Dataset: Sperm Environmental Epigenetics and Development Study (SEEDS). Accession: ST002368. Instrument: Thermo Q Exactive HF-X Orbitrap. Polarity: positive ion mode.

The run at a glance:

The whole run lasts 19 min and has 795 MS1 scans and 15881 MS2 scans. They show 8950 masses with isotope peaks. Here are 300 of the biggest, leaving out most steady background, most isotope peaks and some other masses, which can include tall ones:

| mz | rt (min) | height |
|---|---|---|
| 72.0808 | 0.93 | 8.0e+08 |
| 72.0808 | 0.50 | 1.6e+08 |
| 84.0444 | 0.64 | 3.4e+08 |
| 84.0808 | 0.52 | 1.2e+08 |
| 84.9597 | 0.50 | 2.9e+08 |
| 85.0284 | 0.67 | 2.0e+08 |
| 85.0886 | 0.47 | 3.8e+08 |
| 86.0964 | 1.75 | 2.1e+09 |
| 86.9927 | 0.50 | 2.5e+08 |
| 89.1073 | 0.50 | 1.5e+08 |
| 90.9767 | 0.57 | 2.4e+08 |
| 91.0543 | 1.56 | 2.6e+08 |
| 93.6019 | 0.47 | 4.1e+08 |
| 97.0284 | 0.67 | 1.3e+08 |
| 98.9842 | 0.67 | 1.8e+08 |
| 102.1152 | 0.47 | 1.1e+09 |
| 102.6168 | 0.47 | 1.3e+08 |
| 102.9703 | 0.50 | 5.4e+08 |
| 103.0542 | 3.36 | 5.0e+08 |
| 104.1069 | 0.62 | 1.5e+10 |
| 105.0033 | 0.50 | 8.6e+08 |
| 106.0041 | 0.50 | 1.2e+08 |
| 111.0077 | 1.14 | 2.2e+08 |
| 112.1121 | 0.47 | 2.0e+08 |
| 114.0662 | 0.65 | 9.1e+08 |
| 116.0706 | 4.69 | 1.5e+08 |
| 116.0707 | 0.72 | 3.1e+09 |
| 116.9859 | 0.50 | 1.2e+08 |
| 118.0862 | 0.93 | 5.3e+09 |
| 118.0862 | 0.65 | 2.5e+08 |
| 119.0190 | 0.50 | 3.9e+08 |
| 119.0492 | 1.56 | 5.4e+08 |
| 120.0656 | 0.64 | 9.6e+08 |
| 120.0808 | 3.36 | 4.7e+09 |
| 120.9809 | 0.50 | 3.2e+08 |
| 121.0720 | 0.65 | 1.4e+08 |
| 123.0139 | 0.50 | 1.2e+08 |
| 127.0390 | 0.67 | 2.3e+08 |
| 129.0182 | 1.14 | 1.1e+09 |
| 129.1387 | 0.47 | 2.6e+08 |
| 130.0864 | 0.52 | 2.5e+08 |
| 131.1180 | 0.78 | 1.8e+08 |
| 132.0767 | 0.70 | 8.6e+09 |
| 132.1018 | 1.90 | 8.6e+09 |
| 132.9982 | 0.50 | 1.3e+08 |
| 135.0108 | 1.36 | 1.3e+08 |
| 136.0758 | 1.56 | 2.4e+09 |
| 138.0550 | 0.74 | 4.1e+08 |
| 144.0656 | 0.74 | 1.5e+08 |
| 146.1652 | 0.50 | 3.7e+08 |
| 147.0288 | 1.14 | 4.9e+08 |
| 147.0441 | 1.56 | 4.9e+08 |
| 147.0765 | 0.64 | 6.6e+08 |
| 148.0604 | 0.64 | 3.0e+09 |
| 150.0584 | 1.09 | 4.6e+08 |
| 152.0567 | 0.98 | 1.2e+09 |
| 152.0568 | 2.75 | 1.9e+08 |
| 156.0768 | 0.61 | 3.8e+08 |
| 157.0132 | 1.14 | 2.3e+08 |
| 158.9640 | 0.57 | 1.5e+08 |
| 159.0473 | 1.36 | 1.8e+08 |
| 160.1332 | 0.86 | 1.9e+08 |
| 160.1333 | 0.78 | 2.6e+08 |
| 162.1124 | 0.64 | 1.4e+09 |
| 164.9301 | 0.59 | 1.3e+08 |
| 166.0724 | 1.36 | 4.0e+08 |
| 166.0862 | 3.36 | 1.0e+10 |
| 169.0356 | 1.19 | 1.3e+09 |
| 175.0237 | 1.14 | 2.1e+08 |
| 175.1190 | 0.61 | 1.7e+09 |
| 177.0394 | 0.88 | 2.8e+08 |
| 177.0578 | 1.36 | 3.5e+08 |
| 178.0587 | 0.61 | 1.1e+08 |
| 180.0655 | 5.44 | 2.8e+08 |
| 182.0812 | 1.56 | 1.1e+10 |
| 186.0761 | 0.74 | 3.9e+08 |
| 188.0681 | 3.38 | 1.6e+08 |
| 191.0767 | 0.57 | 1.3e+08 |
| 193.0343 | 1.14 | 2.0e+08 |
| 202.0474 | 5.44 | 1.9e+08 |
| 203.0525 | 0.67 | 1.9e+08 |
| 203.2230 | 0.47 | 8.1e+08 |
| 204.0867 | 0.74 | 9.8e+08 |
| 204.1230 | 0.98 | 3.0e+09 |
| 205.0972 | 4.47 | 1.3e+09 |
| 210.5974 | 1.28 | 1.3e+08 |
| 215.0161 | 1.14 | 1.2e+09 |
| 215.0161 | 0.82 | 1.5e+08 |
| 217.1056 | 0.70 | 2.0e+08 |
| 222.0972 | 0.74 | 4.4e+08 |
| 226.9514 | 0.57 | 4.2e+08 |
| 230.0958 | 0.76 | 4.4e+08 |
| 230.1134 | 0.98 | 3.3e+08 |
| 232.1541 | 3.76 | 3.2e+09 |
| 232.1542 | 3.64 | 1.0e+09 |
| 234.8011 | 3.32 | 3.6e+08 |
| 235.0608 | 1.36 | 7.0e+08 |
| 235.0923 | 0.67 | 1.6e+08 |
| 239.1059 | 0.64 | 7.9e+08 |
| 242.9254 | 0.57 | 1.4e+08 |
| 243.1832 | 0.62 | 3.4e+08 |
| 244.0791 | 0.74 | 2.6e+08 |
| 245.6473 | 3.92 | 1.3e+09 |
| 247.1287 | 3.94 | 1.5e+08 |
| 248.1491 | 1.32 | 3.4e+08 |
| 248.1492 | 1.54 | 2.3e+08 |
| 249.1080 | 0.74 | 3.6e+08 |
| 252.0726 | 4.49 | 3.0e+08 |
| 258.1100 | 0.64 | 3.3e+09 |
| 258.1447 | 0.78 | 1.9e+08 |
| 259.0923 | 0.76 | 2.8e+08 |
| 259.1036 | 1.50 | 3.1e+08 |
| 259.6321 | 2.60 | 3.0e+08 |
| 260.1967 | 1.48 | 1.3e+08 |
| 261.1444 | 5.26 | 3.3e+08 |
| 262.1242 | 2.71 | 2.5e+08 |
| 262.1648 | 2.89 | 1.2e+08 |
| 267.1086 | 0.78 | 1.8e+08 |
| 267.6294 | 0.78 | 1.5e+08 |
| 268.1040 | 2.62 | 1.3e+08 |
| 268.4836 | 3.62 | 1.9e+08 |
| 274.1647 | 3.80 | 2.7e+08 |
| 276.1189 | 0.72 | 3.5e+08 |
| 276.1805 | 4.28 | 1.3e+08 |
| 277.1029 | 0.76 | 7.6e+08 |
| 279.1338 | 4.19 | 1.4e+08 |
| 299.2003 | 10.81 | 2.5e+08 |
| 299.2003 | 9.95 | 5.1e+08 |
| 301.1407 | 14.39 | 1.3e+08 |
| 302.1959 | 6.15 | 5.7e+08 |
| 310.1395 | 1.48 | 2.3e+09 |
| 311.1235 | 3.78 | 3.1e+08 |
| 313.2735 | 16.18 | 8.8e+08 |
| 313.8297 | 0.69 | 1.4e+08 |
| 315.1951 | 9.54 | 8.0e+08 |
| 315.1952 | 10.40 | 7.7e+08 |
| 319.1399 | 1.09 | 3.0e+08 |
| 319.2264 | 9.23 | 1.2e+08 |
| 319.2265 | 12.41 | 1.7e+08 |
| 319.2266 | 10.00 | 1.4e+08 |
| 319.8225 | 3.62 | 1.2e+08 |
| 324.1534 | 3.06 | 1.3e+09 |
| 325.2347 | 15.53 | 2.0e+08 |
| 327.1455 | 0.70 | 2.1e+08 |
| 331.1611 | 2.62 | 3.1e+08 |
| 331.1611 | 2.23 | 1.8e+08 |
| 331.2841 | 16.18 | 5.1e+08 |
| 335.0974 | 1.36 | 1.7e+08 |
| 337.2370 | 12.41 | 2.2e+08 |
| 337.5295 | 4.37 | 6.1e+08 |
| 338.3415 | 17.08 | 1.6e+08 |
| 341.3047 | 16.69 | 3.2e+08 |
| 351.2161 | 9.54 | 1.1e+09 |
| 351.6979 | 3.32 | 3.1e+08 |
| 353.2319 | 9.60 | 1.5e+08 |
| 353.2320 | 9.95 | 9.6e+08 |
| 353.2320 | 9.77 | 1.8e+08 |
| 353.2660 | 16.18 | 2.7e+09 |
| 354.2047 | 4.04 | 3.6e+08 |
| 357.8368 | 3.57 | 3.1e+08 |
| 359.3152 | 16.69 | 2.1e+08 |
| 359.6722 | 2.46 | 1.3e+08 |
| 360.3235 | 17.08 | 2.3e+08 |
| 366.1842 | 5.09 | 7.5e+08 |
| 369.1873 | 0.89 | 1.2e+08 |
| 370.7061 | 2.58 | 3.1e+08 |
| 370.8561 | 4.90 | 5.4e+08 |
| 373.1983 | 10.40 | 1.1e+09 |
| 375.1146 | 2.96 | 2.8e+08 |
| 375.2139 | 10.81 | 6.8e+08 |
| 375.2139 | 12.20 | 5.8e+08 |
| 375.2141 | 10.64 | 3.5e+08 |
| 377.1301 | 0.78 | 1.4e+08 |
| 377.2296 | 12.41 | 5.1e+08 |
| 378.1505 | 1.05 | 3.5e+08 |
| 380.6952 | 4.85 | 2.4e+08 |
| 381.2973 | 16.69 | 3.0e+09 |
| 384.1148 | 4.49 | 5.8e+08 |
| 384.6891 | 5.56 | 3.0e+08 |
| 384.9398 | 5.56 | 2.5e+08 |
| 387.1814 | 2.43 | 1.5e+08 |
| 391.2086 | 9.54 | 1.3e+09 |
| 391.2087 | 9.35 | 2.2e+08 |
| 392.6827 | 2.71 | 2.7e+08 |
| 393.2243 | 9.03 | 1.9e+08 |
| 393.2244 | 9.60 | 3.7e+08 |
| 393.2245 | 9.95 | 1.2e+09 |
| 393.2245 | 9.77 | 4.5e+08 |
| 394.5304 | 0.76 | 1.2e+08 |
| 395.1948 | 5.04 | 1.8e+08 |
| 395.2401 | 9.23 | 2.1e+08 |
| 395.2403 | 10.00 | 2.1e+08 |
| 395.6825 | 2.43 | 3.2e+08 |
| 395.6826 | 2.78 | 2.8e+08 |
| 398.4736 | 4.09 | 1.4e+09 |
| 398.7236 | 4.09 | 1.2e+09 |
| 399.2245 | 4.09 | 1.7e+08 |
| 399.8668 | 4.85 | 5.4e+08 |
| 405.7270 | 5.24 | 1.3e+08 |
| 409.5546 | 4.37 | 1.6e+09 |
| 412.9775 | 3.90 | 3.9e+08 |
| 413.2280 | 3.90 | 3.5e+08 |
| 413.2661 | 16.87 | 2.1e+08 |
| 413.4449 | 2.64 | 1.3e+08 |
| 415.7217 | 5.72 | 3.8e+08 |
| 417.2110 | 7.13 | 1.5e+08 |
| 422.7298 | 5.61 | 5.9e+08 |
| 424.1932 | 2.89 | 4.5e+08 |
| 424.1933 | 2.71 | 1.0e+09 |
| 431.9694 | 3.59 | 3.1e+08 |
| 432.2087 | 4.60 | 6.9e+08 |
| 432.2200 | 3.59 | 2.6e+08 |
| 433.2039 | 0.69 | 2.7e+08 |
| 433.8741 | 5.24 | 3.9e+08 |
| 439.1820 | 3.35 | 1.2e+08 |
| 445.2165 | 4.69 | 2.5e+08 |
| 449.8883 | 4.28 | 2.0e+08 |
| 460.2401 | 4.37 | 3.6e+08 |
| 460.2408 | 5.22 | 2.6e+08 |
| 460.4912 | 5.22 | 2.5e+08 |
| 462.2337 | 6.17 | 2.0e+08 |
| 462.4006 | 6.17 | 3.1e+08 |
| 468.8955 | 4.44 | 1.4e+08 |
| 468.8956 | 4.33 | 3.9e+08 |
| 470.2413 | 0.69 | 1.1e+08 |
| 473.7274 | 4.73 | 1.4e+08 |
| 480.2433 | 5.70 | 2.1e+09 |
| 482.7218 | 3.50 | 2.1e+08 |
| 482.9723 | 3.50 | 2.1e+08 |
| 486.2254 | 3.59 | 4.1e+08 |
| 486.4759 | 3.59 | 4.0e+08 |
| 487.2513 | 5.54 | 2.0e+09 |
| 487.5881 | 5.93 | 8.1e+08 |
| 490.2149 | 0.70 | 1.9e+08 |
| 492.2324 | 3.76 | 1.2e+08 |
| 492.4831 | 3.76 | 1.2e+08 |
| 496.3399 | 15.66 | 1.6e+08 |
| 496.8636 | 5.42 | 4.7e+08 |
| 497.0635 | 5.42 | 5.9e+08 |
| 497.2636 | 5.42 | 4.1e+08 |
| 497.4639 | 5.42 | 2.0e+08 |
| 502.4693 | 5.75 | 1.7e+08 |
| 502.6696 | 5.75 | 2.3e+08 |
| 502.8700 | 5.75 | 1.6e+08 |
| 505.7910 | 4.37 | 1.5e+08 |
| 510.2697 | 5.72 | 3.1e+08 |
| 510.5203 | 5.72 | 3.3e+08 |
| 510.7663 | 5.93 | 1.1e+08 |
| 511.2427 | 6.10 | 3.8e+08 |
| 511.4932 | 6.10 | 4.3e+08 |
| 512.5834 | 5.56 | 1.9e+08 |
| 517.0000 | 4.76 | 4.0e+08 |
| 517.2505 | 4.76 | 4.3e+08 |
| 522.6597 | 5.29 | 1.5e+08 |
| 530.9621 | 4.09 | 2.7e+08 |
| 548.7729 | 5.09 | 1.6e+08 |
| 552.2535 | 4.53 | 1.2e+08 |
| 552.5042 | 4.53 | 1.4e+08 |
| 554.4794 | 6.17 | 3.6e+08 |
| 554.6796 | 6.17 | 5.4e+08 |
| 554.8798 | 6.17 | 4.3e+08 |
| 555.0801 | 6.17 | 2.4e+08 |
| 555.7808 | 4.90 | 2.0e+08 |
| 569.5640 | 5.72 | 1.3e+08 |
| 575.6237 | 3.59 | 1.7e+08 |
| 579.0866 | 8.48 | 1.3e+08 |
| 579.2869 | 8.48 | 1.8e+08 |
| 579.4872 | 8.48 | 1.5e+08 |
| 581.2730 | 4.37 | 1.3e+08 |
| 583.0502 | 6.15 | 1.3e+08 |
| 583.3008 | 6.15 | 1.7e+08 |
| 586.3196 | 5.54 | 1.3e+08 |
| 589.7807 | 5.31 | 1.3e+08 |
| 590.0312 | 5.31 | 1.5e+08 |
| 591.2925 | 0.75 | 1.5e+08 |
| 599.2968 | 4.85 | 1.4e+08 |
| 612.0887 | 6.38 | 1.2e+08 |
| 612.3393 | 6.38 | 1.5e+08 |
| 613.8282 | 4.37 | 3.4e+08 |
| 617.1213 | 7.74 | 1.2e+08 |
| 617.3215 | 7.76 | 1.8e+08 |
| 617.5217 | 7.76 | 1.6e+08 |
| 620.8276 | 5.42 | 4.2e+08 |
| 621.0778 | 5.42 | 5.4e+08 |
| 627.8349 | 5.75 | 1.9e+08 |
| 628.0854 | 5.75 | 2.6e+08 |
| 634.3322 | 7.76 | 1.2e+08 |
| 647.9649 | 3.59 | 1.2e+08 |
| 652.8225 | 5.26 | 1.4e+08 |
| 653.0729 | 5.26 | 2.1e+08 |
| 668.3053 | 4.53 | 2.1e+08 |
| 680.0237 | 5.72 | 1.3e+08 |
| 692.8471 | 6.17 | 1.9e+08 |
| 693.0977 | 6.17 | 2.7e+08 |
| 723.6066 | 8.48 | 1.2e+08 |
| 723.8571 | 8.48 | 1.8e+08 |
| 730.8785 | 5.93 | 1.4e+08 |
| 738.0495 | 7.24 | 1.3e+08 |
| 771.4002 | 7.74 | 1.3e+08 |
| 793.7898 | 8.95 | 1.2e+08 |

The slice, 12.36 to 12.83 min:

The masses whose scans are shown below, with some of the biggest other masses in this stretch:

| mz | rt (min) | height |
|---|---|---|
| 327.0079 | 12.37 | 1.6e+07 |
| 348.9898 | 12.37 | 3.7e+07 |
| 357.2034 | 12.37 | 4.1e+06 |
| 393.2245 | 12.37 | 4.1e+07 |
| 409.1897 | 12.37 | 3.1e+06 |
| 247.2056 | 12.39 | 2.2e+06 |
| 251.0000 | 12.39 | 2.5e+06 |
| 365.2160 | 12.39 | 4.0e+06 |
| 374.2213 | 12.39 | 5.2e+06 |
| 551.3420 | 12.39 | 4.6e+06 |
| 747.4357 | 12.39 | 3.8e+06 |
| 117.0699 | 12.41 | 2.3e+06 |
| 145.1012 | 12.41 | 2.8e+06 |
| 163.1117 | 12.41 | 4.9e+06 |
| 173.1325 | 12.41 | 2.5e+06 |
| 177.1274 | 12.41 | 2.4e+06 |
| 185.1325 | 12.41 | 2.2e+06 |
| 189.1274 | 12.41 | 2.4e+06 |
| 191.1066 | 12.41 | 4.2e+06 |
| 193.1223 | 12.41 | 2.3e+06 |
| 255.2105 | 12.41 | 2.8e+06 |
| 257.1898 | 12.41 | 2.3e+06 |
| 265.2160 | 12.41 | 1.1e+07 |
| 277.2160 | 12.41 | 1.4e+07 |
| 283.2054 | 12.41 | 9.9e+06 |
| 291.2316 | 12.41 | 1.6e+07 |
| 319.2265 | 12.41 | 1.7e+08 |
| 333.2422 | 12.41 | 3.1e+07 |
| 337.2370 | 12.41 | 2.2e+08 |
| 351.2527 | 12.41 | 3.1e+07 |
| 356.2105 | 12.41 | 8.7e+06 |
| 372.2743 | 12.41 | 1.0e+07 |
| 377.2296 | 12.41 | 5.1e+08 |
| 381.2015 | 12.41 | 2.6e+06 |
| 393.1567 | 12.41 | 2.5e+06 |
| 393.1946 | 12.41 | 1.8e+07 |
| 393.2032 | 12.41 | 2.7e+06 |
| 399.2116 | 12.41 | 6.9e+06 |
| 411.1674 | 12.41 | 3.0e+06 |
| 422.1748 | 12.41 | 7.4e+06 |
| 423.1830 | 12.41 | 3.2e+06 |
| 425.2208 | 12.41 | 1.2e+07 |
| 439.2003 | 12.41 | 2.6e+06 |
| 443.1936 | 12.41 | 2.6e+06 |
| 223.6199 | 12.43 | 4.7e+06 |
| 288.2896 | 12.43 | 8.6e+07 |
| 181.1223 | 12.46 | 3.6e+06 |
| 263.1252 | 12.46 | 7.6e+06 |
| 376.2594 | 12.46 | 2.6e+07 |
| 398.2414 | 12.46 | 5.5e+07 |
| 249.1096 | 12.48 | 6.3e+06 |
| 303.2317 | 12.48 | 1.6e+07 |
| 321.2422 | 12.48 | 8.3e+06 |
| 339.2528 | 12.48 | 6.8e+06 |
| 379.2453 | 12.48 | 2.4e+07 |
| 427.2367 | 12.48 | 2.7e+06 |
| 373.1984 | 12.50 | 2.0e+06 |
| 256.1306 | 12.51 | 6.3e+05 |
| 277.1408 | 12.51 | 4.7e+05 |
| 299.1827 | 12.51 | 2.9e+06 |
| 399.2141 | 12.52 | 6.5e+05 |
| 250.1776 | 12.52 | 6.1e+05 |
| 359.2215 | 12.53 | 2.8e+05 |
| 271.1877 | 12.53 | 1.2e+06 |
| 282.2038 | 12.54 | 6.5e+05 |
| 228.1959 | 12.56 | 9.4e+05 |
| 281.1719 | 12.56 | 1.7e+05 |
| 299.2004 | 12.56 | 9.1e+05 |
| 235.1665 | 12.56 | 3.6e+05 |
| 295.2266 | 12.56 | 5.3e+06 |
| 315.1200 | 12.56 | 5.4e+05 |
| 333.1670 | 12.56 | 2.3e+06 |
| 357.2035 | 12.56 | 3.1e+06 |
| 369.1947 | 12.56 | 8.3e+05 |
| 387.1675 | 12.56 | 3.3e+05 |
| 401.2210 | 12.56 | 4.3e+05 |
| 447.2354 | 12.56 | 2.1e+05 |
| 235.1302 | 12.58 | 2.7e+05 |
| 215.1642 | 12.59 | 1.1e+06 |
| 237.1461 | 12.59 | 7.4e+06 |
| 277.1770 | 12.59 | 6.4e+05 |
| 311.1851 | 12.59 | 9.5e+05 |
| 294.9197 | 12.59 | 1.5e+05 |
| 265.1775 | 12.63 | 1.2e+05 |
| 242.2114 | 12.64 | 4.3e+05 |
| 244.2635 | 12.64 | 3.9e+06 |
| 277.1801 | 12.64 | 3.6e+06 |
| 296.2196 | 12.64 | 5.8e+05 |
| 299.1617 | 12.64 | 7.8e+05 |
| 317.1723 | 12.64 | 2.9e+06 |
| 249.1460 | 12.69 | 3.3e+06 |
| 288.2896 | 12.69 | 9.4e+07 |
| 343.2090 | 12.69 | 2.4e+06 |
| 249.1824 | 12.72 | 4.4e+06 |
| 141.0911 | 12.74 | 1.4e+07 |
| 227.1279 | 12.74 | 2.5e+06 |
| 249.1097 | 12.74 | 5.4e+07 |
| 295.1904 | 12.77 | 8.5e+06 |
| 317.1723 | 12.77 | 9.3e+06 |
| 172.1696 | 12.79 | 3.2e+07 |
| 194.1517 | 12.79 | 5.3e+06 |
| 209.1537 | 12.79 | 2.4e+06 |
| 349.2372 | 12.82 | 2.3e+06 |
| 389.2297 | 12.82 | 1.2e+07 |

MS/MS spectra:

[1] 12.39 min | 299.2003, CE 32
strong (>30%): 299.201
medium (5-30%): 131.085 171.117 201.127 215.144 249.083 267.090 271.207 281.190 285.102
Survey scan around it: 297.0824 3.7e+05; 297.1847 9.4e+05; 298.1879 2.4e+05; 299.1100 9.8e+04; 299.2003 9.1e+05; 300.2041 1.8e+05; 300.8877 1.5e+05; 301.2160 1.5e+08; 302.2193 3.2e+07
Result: The ion is C20H27O2+. Confidence 1.00.
Ranked candidates for C20H30O4 [M+H-2H2O]+: 0.12 Prostaglandin J2, CCCCCC(O)C=CC1C(=O)C=CC1CC=CCCCC(=O)O; 0.88 none of these
Fragment ions: m/z 131.085 C10H11+; m/z 171.117 C13H15+; m/z 201.127 C14H17O+; m/z 281.190 C20H25O+; m/z 299.201 C20H27O2+ (precursor)

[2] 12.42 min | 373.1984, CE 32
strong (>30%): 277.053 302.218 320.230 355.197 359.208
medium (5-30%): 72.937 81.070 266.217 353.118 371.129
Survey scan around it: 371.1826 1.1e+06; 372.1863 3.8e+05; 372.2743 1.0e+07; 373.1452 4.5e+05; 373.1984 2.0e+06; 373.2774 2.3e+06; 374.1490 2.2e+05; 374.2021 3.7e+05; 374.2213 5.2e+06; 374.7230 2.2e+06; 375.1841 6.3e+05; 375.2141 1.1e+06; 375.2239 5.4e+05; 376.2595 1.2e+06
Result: By mass alone: 81.070 C6H9+. The spectrum may be mixed.

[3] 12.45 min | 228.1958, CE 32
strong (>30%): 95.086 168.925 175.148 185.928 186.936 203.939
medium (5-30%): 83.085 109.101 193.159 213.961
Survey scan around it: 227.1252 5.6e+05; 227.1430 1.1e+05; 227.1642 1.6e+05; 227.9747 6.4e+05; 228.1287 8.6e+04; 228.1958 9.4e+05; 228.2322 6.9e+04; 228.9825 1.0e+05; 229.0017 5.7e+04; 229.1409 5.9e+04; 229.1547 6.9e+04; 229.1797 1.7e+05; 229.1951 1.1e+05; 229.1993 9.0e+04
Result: The ion is C13H26NO2+. Some main peaks are unassigned, so the spectrum may be mixed.

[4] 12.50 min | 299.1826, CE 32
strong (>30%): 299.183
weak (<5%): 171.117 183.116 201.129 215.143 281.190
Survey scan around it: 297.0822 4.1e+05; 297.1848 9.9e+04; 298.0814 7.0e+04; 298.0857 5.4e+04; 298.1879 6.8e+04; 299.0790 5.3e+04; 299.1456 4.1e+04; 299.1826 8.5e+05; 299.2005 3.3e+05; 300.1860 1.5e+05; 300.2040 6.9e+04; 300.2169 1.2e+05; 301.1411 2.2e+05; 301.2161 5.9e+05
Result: Tentative composition C20H25O2+. The selected precursor is its M+2 isotope peak. Confidence 0.57.

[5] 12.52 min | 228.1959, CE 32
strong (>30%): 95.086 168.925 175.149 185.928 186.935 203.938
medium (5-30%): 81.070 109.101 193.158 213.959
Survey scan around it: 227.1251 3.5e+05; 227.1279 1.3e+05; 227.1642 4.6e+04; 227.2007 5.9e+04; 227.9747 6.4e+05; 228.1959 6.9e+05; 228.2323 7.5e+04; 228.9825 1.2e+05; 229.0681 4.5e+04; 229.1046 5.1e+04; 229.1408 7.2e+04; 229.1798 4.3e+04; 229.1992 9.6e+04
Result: Tentative composition C13H26NO2+. The call may need more than this one scan. Some main peaks are unassigned, so the spectrum may be mixed. The spectrum may be mixed.

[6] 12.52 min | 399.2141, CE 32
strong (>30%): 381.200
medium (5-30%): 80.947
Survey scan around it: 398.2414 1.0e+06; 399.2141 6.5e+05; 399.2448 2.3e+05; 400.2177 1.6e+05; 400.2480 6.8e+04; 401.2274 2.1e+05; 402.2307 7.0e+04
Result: Tentative composition C22H32NaO5+. A better scan would help confirm this.

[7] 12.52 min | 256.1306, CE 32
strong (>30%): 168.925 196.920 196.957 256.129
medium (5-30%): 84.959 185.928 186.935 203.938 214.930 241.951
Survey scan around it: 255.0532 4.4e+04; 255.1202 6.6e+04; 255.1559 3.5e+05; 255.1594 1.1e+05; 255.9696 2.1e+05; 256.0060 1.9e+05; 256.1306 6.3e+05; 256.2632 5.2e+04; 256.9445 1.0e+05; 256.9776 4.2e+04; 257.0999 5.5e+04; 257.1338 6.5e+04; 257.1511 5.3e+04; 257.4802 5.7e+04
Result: Reads as inorganic or metal-containing ion. Confidence 0.80.

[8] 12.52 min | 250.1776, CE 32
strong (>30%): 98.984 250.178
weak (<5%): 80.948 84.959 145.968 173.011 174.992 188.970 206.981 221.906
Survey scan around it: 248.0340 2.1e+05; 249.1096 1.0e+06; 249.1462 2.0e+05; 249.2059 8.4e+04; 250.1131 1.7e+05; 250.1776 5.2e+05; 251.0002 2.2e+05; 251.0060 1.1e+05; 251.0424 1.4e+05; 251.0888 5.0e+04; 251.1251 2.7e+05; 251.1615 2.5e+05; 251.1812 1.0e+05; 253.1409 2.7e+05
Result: The ion is C13H25NNaO2+. This ion alone may not settle the call.

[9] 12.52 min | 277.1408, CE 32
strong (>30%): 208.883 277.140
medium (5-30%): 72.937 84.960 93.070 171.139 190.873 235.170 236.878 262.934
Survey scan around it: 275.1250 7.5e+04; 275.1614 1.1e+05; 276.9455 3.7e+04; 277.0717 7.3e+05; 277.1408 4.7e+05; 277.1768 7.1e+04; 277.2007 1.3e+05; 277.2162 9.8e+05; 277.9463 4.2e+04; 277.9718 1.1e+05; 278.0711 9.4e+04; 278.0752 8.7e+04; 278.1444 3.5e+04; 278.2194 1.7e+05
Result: Tentative composition C14H22NaO4+. A better scan would help confirm this. The spectrum may be mixed.

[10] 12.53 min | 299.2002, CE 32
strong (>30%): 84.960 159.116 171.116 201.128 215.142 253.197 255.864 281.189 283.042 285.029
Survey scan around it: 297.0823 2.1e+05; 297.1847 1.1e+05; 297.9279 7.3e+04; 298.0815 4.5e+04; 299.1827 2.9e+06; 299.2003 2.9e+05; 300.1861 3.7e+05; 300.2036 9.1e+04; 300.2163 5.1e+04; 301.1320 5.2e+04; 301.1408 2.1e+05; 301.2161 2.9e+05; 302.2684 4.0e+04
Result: The ion is C20H27O2+. A better scan would help confirm this. The spectrum may be mixed.

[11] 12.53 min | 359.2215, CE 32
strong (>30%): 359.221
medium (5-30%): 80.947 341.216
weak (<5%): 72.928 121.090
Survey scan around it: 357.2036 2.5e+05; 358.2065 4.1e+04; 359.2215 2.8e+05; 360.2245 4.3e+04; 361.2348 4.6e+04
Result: Tentative composition C22H31O4+.

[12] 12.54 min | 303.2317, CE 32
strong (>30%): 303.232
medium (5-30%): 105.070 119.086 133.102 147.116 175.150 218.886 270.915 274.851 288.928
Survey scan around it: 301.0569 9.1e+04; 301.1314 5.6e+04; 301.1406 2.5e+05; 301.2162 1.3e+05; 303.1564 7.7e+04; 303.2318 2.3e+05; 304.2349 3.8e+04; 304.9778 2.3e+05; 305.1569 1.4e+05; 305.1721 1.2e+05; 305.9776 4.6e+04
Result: The ion is C20H31O2+.

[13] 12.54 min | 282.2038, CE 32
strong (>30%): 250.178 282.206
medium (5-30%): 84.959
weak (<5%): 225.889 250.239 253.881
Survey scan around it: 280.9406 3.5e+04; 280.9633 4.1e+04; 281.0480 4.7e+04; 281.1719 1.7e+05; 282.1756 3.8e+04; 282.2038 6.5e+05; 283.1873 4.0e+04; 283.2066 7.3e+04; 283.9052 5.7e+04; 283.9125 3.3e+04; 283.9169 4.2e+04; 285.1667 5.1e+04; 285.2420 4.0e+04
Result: Tentatively N,N-bis(2-hydroxyethyl)decanamide, CCCCCCCCCC(=O)N(CCO)CCO (C14H29NO3, [M+Na]+). Confidence 0.67. Likely class: Fatty Acyls. This ion alone may not settle the call.
Fragment ions: m/z 250.178 C13H25NNaO2+; m/z 282.206 C14H29NNaO3+ (precursor)

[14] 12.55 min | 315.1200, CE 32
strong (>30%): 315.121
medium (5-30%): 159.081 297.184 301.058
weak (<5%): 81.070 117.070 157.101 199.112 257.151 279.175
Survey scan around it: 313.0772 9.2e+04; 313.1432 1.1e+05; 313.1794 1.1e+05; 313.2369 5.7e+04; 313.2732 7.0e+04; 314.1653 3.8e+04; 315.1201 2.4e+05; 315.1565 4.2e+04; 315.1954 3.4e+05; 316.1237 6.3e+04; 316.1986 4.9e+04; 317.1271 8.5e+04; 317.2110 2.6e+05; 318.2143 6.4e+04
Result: By mass alone: 157.101 C12H13+, 117.070 C9H9+, 81.070 C6H9+. The spectrum may be mixed.

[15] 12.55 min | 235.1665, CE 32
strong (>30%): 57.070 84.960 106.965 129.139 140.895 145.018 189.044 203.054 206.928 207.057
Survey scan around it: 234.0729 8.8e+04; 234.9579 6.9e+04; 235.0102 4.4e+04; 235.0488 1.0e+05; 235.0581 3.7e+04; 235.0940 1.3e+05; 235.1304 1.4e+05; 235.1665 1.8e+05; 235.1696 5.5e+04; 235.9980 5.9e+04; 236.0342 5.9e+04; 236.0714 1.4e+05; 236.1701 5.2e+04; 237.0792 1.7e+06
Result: By mass alone: 129.139 C7H17N2+, 57.070 C4H9+. The spectrum may be mixed.

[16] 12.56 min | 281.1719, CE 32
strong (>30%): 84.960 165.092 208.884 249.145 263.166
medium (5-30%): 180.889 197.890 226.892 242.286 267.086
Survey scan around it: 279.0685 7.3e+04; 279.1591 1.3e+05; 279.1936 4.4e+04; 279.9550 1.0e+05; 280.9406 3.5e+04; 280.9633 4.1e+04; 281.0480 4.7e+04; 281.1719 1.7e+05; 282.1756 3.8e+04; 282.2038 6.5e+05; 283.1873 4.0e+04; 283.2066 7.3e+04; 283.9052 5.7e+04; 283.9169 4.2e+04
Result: Tentative composition C14H26NaO4+. The call may need more than this one scan.

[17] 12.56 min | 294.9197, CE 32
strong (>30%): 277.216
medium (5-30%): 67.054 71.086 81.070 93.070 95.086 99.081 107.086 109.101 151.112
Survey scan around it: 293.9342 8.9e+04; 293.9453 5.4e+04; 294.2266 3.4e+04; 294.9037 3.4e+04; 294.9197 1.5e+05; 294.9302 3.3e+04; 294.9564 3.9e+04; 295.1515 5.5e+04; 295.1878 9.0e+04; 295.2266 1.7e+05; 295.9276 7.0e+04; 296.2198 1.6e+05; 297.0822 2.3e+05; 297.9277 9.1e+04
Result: Reads as inorganic or metal-containing ion. A better scan would help confirm this. Confidence 0.78. The spectrum may be mixed.

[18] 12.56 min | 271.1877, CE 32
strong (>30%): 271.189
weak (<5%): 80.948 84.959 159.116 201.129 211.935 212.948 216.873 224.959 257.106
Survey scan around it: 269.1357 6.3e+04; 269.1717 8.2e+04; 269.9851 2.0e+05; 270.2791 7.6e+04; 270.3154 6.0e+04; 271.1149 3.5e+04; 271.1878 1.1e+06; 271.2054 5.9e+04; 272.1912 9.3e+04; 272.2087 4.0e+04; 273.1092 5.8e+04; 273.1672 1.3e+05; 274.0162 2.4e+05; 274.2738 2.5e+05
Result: Tentative composition C19H25O+. The selected precursor is its M+2 isotope peak.

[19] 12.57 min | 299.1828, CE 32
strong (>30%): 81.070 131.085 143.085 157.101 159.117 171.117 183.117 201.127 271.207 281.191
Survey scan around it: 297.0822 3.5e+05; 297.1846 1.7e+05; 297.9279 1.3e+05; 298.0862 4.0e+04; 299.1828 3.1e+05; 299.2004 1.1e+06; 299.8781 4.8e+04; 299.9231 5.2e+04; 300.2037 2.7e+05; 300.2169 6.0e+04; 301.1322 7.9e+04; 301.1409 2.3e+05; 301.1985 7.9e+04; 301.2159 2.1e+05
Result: By mass alone: 171.117 C13H15+, 159.117 C12H15+, 157.101 C12H13+, 143.085 C11H11+, 131.085 C10H11+, 81.070 C6H9+. The spectrum may be mixed.

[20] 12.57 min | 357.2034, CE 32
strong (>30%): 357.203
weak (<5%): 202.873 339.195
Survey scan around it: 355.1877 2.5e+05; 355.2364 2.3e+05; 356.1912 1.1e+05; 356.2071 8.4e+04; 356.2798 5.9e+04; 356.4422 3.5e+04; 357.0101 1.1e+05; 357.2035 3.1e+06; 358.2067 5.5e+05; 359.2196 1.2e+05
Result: Tentative composition C20H30NaO4+. A better scan would help confirm this.

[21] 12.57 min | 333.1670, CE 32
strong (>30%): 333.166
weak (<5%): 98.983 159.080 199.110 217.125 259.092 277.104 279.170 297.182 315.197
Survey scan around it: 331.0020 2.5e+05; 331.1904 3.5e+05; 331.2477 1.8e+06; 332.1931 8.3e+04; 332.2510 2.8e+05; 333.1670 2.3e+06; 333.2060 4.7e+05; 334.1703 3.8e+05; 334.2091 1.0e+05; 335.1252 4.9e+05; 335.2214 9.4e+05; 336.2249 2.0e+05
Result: Tentative composition C17H26NaO5+.

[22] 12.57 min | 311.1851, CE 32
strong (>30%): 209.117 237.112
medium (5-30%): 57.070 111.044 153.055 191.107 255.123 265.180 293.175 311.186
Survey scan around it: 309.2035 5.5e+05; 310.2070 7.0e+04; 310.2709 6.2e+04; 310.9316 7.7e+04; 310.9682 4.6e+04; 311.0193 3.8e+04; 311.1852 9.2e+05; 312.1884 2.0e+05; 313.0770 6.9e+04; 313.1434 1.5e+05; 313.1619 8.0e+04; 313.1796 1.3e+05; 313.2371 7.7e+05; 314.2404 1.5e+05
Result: Ion C17H27O5+, likely [M+H]+ of C17H26O5; structure open. Confidence 0.83.
Fragment ions: m/z 57.070 C4H9+; m/z 111.044 C6H7O2+; m/z 153.055 C8H9O3+; m/z 191.107 C12H15O2+; m/z 209.117 C12H17O3+; m/z 237.112 C13H17O4+; m/z 255.123 C13H19O5+; m/z 265.180 C16H25O3+; m/z 293.175 C17H25O4+; m/z 311.186 C17H27O5+ (precursor)

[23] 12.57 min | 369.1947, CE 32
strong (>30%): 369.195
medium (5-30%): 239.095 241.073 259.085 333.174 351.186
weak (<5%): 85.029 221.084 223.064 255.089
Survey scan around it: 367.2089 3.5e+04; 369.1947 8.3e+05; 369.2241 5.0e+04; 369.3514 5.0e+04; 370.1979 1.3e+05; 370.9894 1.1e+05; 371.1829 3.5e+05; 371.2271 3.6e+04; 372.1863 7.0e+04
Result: Mass differences fit 2 H2O to 333.174. By mass alone: 85.029 C4H5O2+.

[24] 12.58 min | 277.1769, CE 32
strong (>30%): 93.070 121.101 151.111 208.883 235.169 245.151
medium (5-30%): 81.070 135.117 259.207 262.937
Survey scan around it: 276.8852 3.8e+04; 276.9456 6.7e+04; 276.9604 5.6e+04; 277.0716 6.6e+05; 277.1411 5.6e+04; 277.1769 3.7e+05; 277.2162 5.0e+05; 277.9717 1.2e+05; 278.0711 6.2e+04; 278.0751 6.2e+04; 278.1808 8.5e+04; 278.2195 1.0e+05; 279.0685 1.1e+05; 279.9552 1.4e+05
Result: Reads as inorganic or metal-containing ion. A better scan would help confirm this. Confidence 0.78. The spectrum may be mixed.

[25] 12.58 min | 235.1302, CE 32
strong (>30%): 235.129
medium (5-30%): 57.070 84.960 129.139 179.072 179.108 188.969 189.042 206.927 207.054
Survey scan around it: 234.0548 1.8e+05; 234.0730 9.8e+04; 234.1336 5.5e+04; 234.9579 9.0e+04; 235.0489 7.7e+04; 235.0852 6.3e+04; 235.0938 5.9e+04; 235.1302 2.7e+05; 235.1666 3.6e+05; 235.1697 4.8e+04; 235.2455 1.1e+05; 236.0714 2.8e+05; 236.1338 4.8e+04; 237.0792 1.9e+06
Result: By mass alone: 129.139 C7H17N2+, 57.070 C4H9+. The spectrum may be mixed.

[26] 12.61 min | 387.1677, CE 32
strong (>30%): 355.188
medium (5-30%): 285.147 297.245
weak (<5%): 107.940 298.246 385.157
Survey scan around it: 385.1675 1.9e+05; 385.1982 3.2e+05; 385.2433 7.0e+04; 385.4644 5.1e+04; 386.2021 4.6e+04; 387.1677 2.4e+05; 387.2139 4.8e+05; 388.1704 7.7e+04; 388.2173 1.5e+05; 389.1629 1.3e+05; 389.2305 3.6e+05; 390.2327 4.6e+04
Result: Formula candidates: C17H28N2O6P+ 0.37. The spectrum may be mixed.

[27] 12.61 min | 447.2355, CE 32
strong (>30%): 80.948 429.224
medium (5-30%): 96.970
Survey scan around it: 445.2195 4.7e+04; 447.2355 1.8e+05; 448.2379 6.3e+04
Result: Tentative composition C23H36NaO7+. Confidence 0.64.
Fragment ions: m/z 429.224 C23H34NaO6+

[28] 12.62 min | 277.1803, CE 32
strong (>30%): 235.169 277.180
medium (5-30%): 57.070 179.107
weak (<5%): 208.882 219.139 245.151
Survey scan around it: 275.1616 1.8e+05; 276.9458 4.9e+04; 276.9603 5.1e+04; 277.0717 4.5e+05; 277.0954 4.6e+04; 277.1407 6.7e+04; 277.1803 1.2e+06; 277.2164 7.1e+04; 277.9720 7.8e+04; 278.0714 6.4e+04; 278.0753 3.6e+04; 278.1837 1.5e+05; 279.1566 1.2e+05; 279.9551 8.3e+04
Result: [M+H]+ of C17H24O3; a weak lead is (2,6-ditert-butyl-4-formylphenyl) acetate, CC(=O)Oc1c(C(C)(C)C)cc(C=O)cc1C(C)(C)C or something close to it. Confidence 0.51.
Ranked candidates for C17H24O3 [M+H]+: 0.21 (2,6-ditert-butyl-4-formylphenyl) acetate, CC(=O)Oc1c(C(C)(C)C)cc(C=O)cc1C(C)(C)C; 0.05 (2,4-ditert-butyl-6-formylphenyl) acetate, CC(=O)Oc1c(C=O)cc(C(C)(C)C)cc1C(C)(C)C; 0.03 (3,6-ditert-butyl-2-formylphenyl) acetate, CC(=O)Oc1c(C(C)(C)C)ccc(C(C)(C)C)c1C=O; 0.03 CC(=O)OC=C1C=C(C(C)(C)C)C(=O)C(C(C)(C)C)=C1; 0.68 none of these
Fragment ions: m/z 57.070 C4H9+; m/z 179.107 C11H15O2+; m/z 235.169 C15H23O2+; m/z 277.180 C17H25O3+ (precursor)

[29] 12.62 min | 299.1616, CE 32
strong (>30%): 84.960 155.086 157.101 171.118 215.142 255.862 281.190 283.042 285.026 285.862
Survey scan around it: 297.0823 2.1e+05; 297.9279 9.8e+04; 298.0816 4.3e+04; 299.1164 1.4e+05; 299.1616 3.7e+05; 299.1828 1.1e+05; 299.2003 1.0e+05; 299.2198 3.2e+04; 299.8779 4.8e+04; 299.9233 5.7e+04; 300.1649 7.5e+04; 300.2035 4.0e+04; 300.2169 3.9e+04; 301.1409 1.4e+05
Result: Comes out with scan 28, and the two masses fit one molecule, C17H24O3, as [M+H]+ there and [M+Na]+ here. The ion is then C17H24NaO3+.

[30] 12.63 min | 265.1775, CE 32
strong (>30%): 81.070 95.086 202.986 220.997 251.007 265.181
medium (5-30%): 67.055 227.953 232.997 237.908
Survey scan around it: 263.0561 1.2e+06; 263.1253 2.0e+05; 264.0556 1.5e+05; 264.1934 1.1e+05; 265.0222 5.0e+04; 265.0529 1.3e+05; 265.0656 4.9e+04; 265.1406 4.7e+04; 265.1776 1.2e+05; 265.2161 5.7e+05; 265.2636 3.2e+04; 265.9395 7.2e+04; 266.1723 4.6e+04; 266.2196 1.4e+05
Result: By mass alone: 95.086 C7H11+, 81.070 C6H9+, 67.055 C5H7+. The spectrum may be mixed.

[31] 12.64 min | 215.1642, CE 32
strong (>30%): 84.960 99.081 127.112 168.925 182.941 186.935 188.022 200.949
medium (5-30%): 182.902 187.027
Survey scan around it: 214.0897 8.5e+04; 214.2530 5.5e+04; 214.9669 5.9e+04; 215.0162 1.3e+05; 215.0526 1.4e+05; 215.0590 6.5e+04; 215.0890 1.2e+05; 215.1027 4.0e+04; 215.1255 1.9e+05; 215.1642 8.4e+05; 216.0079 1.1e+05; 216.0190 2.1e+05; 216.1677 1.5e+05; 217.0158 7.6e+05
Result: Tentative composition C12H23O3+.

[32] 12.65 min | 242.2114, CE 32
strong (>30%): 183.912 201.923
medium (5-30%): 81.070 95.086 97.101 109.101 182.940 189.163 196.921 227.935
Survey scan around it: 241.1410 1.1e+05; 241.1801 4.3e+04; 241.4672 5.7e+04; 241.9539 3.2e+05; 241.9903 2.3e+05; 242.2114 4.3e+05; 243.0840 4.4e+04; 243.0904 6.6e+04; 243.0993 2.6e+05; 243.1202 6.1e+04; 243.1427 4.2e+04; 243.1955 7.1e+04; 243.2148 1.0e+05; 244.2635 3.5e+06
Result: Tentative composition C14H28NO2+. This ion alone may not settle the call. Some main peaks are unassigned, so the spectrum may be mixed. The spectrum may be mixed.

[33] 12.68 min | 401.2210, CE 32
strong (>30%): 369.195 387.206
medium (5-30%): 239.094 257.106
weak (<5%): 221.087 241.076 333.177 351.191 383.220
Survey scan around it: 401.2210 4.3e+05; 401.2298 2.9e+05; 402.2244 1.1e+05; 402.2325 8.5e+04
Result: Tentative composition C22H32NaO5+. The selected precursor is its M+2 isotope peak.

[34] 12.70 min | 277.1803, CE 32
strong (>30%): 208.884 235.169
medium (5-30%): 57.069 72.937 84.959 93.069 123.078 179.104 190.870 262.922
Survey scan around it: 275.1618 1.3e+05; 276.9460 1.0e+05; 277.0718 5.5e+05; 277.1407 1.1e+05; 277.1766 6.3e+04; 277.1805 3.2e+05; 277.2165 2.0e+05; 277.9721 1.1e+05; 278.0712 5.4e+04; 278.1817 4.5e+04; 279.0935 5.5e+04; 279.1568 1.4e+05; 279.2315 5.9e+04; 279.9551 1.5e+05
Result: Mass differences fit C2H2O to 235.169. By mass alone: 57.069 C4H9+. The spectrum may be mixed.

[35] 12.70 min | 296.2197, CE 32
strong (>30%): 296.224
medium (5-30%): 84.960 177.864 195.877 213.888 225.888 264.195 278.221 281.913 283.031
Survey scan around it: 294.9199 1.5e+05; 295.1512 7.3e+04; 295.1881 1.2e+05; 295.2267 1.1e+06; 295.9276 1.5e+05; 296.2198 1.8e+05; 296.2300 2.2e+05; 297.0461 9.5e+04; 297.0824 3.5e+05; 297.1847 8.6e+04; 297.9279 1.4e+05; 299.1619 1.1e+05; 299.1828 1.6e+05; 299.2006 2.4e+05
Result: Reads as inorganic or metal-containing ion. A better scan would help confirm this. Confidence 0.78. The spectrum may be mixed.

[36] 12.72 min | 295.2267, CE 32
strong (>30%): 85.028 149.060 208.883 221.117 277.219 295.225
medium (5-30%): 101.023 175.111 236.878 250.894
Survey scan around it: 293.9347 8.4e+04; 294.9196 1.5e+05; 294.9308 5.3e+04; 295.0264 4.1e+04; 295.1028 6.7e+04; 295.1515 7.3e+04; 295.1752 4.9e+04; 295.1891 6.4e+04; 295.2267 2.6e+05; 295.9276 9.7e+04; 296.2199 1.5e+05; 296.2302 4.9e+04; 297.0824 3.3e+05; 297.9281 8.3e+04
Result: The ion is C18H31O3+. The spectrum may be mixed.

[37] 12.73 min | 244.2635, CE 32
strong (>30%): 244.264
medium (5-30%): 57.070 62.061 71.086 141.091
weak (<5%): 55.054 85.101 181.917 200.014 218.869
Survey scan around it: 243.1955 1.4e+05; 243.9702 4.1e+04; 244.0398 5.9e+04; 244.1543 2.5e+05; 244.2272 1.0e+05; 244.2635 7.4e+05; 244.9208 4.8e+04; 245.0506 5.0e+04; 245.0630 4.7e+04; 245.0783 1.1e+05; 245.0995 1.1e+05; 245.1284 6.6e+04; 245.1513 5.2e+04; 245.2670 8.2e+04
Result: Tentative composition C15H34NO+.

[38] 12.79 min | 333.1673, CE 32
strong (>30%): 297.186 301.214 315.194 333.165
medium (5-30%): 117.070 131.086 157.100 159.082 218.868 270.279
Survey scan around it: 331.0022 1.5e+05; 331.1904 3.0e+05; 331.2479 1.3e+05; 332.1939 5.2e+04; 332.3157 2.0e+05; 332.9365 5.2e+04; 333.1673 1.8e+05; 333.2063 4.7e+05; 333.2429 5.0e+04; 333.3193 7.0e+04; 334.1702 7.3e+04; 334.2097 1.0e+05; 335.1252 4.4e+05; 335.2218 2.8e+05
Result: This mass peaks at the same time as that of scan 22, and the two masses fit one molecule, C17H26O5, as [M+H]+ there and [M+Na]+ here. From this scan alone: By mass alone: 131.086 C10H11+, 117.070 C9H9+. The spectrum may be mixed.

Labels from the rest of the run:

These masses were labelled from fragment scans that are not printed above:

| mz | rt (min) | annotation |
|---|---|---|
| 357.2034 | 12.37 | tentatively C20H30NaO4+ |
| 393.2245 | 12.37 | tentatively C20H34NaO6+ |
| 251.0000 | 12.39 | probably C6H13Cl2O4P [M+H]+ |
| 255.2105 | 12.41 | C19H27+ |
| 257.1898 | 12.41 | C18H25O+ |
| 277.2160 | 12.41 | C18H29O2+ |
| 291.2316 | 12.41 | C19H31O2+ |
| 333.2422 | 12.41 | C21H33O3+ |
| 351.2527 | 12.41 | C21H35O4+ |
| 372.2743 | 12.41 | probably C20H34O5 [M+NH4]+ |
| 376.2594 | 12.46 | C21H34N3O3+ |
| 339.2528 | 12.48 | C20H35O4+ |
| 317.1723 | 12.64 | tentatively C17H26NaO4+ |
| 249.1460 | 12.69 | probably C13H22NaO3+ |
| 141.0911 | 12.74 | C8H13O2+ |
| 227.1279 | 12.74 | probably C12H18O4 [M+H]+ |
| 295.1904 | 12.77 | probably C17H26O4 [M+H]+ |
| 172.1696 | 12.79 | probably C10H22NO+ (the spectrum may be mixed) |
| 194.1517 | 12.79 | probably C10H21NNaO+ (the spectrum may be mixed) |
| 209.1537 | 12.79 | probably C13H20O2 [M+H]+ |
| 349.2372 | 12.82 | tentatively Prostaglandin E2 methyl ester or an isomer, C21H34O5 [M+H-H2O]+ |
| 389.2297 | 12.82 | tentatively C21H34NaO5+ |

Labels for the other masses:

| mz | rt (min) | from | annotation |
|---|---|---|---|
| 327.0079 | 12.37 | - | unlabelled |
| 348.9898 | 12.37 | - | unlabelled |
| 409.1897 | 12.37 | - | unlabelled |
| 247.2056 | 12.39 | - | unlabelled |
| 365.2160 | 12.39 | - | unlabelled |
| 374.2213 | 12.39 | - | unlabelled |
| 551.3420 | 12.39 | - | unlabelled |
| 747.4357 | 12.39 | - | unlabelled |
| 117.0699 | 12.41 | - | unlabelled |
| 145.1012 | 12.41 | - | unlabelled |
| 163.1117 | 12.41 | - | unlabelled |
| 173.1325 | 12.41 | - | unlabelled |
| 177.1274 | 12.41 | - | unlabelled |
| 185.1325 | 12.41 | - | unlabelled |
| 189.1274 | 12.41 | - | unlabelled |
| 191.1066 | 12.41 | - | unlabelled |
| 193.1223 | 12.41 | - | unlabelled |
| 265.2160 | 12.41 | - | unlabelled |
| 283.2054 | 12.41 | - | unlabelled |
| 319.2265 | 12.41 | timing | probably [M+H-2H2O]+ of the molecule that gives 372.2743 (C20H34O5) |
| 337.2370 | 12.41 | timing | probably [M+H-H2O]+ of the molecule that gives 372.2743 (C20H34O5) |
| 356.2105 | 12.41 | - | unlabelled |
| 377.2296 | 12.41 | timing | probably [M+Na]+ of the molecule that gives 372.2743 (C20H34O5) |
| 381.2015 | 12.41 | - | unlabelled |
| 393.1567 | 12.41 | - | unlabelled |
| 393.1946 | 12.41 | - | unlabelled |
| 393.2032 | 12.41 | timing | probably [M+K]+ of the molecule that gives 372.2743 (C20H34O5) |
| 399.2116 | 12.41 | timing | probably [M+2Na-H]+ of the molecule that gives 372.2743 (C20H34O5) |
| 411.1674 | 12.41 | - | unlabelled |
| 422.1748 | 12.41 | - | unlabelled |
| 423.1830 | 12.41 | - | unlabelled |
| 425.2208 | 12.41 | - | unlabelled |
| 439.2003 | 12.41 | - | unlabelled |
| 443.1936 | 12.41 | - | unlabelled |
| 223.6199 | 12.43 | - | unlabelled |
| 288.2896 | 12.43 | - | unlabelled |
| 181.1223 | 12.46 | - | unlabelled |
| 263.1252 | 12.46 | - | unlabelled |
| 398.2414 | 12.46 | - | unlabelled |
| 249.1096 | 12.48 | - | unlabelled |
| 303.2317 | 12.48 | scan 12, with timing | probably [M+H-2H2O]+ of the molecule that gives 339.2528 (C20H34O4) |
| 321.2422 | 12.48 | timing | probably [M+H-H2O]+ of the molecule that gives 339.2528 (C20H34O4) |
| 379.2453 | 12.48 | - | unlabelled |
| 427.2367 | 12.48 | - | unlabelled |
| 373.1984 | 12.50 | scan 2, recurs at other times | unlabelled (perhaps background, or a peak's tail) |
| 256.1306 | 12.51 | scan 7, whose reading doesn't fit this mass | unlabelled |
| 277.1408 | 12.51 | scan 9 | tentatively C14H22NaO4+ (the spectrum may be mixed) |
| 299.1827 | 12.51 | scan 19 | unlabelled |
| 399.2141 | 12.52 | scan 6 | tentatively C22H32NaO5+ |
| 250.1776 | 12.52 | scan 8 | probably C13H25NNaO2+ |
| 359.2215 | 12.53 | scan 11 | tentatively C22H31O4+ |
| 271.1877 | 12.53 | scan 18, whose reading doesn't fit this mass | unlabelled |
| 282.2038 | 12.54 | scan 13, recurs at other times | tentatively N,N-bis(2-hydroxyethyl)decanamide, C14H29NO3 [M+Na]+, usually a lab contaminant (perhaps background, or a peak's tail) |
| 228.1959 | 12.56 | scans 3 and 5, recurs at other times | probably C13H26NO2+ (the spectrum may be mixed) (perhaps background, or a peak's tail) |
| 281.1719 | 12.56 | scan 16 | tentatively C14H26NaO4+ |
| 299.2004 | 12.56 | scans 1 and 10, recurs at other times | C20H27O2+ (perhaps background, or a peak's tail) |
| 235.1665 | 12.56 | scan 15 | unlabelled |
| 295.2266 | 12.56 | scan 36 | probably C18H31O3+ (the spectrum may be mixed) |
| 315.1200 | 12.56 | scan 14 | unlabelled |
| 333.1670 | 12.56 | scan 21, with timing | probably [M+Na]+ of the molecule that gives 311.1851 (C17H26O5) |
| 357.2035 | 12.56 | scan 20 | tentatively C20H30NaO4+ |
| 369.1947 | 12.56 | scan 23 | unlabelled |
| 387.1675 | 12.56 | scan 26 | unlabelled |
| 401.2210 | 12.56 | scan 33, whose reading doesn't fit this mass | unlabelled |
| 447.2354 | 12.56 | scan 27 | tentatively C23H36NaO7+ |
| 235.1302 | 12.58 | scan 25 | unlabelled |
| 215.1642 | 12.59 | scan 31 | tentatively C12H23O3+ |
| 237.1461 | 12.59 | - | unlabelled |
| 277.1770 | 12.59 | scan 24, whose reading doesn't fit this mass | unlabelled |
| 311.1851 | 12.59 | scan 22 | probably C17H26O5 [M+H]+ |
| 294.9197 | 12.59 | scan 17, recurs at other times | probably an inorganic or metal-containing ion (perhaps background, or a peak's tail) |
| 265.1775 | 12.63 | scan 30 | unlabelled |
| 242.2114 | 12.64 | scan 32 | tentatively C14H28NO2+ (the spectrum may be mixed) |
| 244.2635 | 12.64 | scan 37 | tentatively C15H34NO+ |
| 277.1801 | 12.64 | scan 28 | tentatively (2,6-ditert-butyl-4-formylphenyl) acetate or an isomer, C17H24O3 [M+H]+, usually a lab contaminant |
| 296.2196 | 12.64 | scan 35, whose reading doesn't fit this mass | unlabelled |
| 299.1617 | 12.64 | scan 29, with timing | probably [M+Na]+ of the molecule that gives 277.1801 (tentatively (2,6-ditert-butyl-4-formylphenyl) acetate or an isomer), usually a lab contaminant |
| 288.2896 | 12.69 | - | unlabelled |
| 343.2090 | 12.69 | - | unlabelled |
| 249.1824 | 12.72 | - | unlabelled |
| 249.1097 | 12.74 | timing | probably [M+Na]+ of the molecule that gives 227.1279 (C12H18O4) |
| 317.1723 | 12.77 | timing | probably [M+Na]+ of the molecule that gives 295.1904 (C17H26O4) |

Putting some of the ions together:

- At 12.41 min, 6 masses probably come from one molecule, C20H34O5: 372.2743 [M+NH4]+, 377.2296 [M+Na]+, 393.2032 [M+K]+, 337.2370 [M+H-H2O]+, 319.2265 [M+H-2H2O]+ and 399.2116 [M+2Na-H]+.
- At 12.48 min, 3 masses probably come from one molecule, C20H34O4: 339.2528 [M+H]+, 321.2422 [M+H-H2O]+ and 303.2317 [M+H-2H2O]+.
- At 12.59 min, 2 masses probably come from one molecule, C17H26O5: 311.1851 [M+H]+ and 333.1670 [M+Na]+.
- At 12.64 min, 2 masses probably come from one molecule, tentatively (2,6-ditert-butyl-4-formylphenyl) acetate or an isomer (C17H24O3), usually a lab contaminant: 277.1801 [M+H]+ and 299.1617 [M+Na]+.
- At 12.74 min, 2 masses probably come from one molecule, C12H18O4: 227.1279 [M+H]+ and 249.1097 [M+Na]+.
- At 12.77 min, 2 masses probably come from one molecule, C17H26O4: 295.1904 [M+H]+ and 317.1723 [M+Na]+.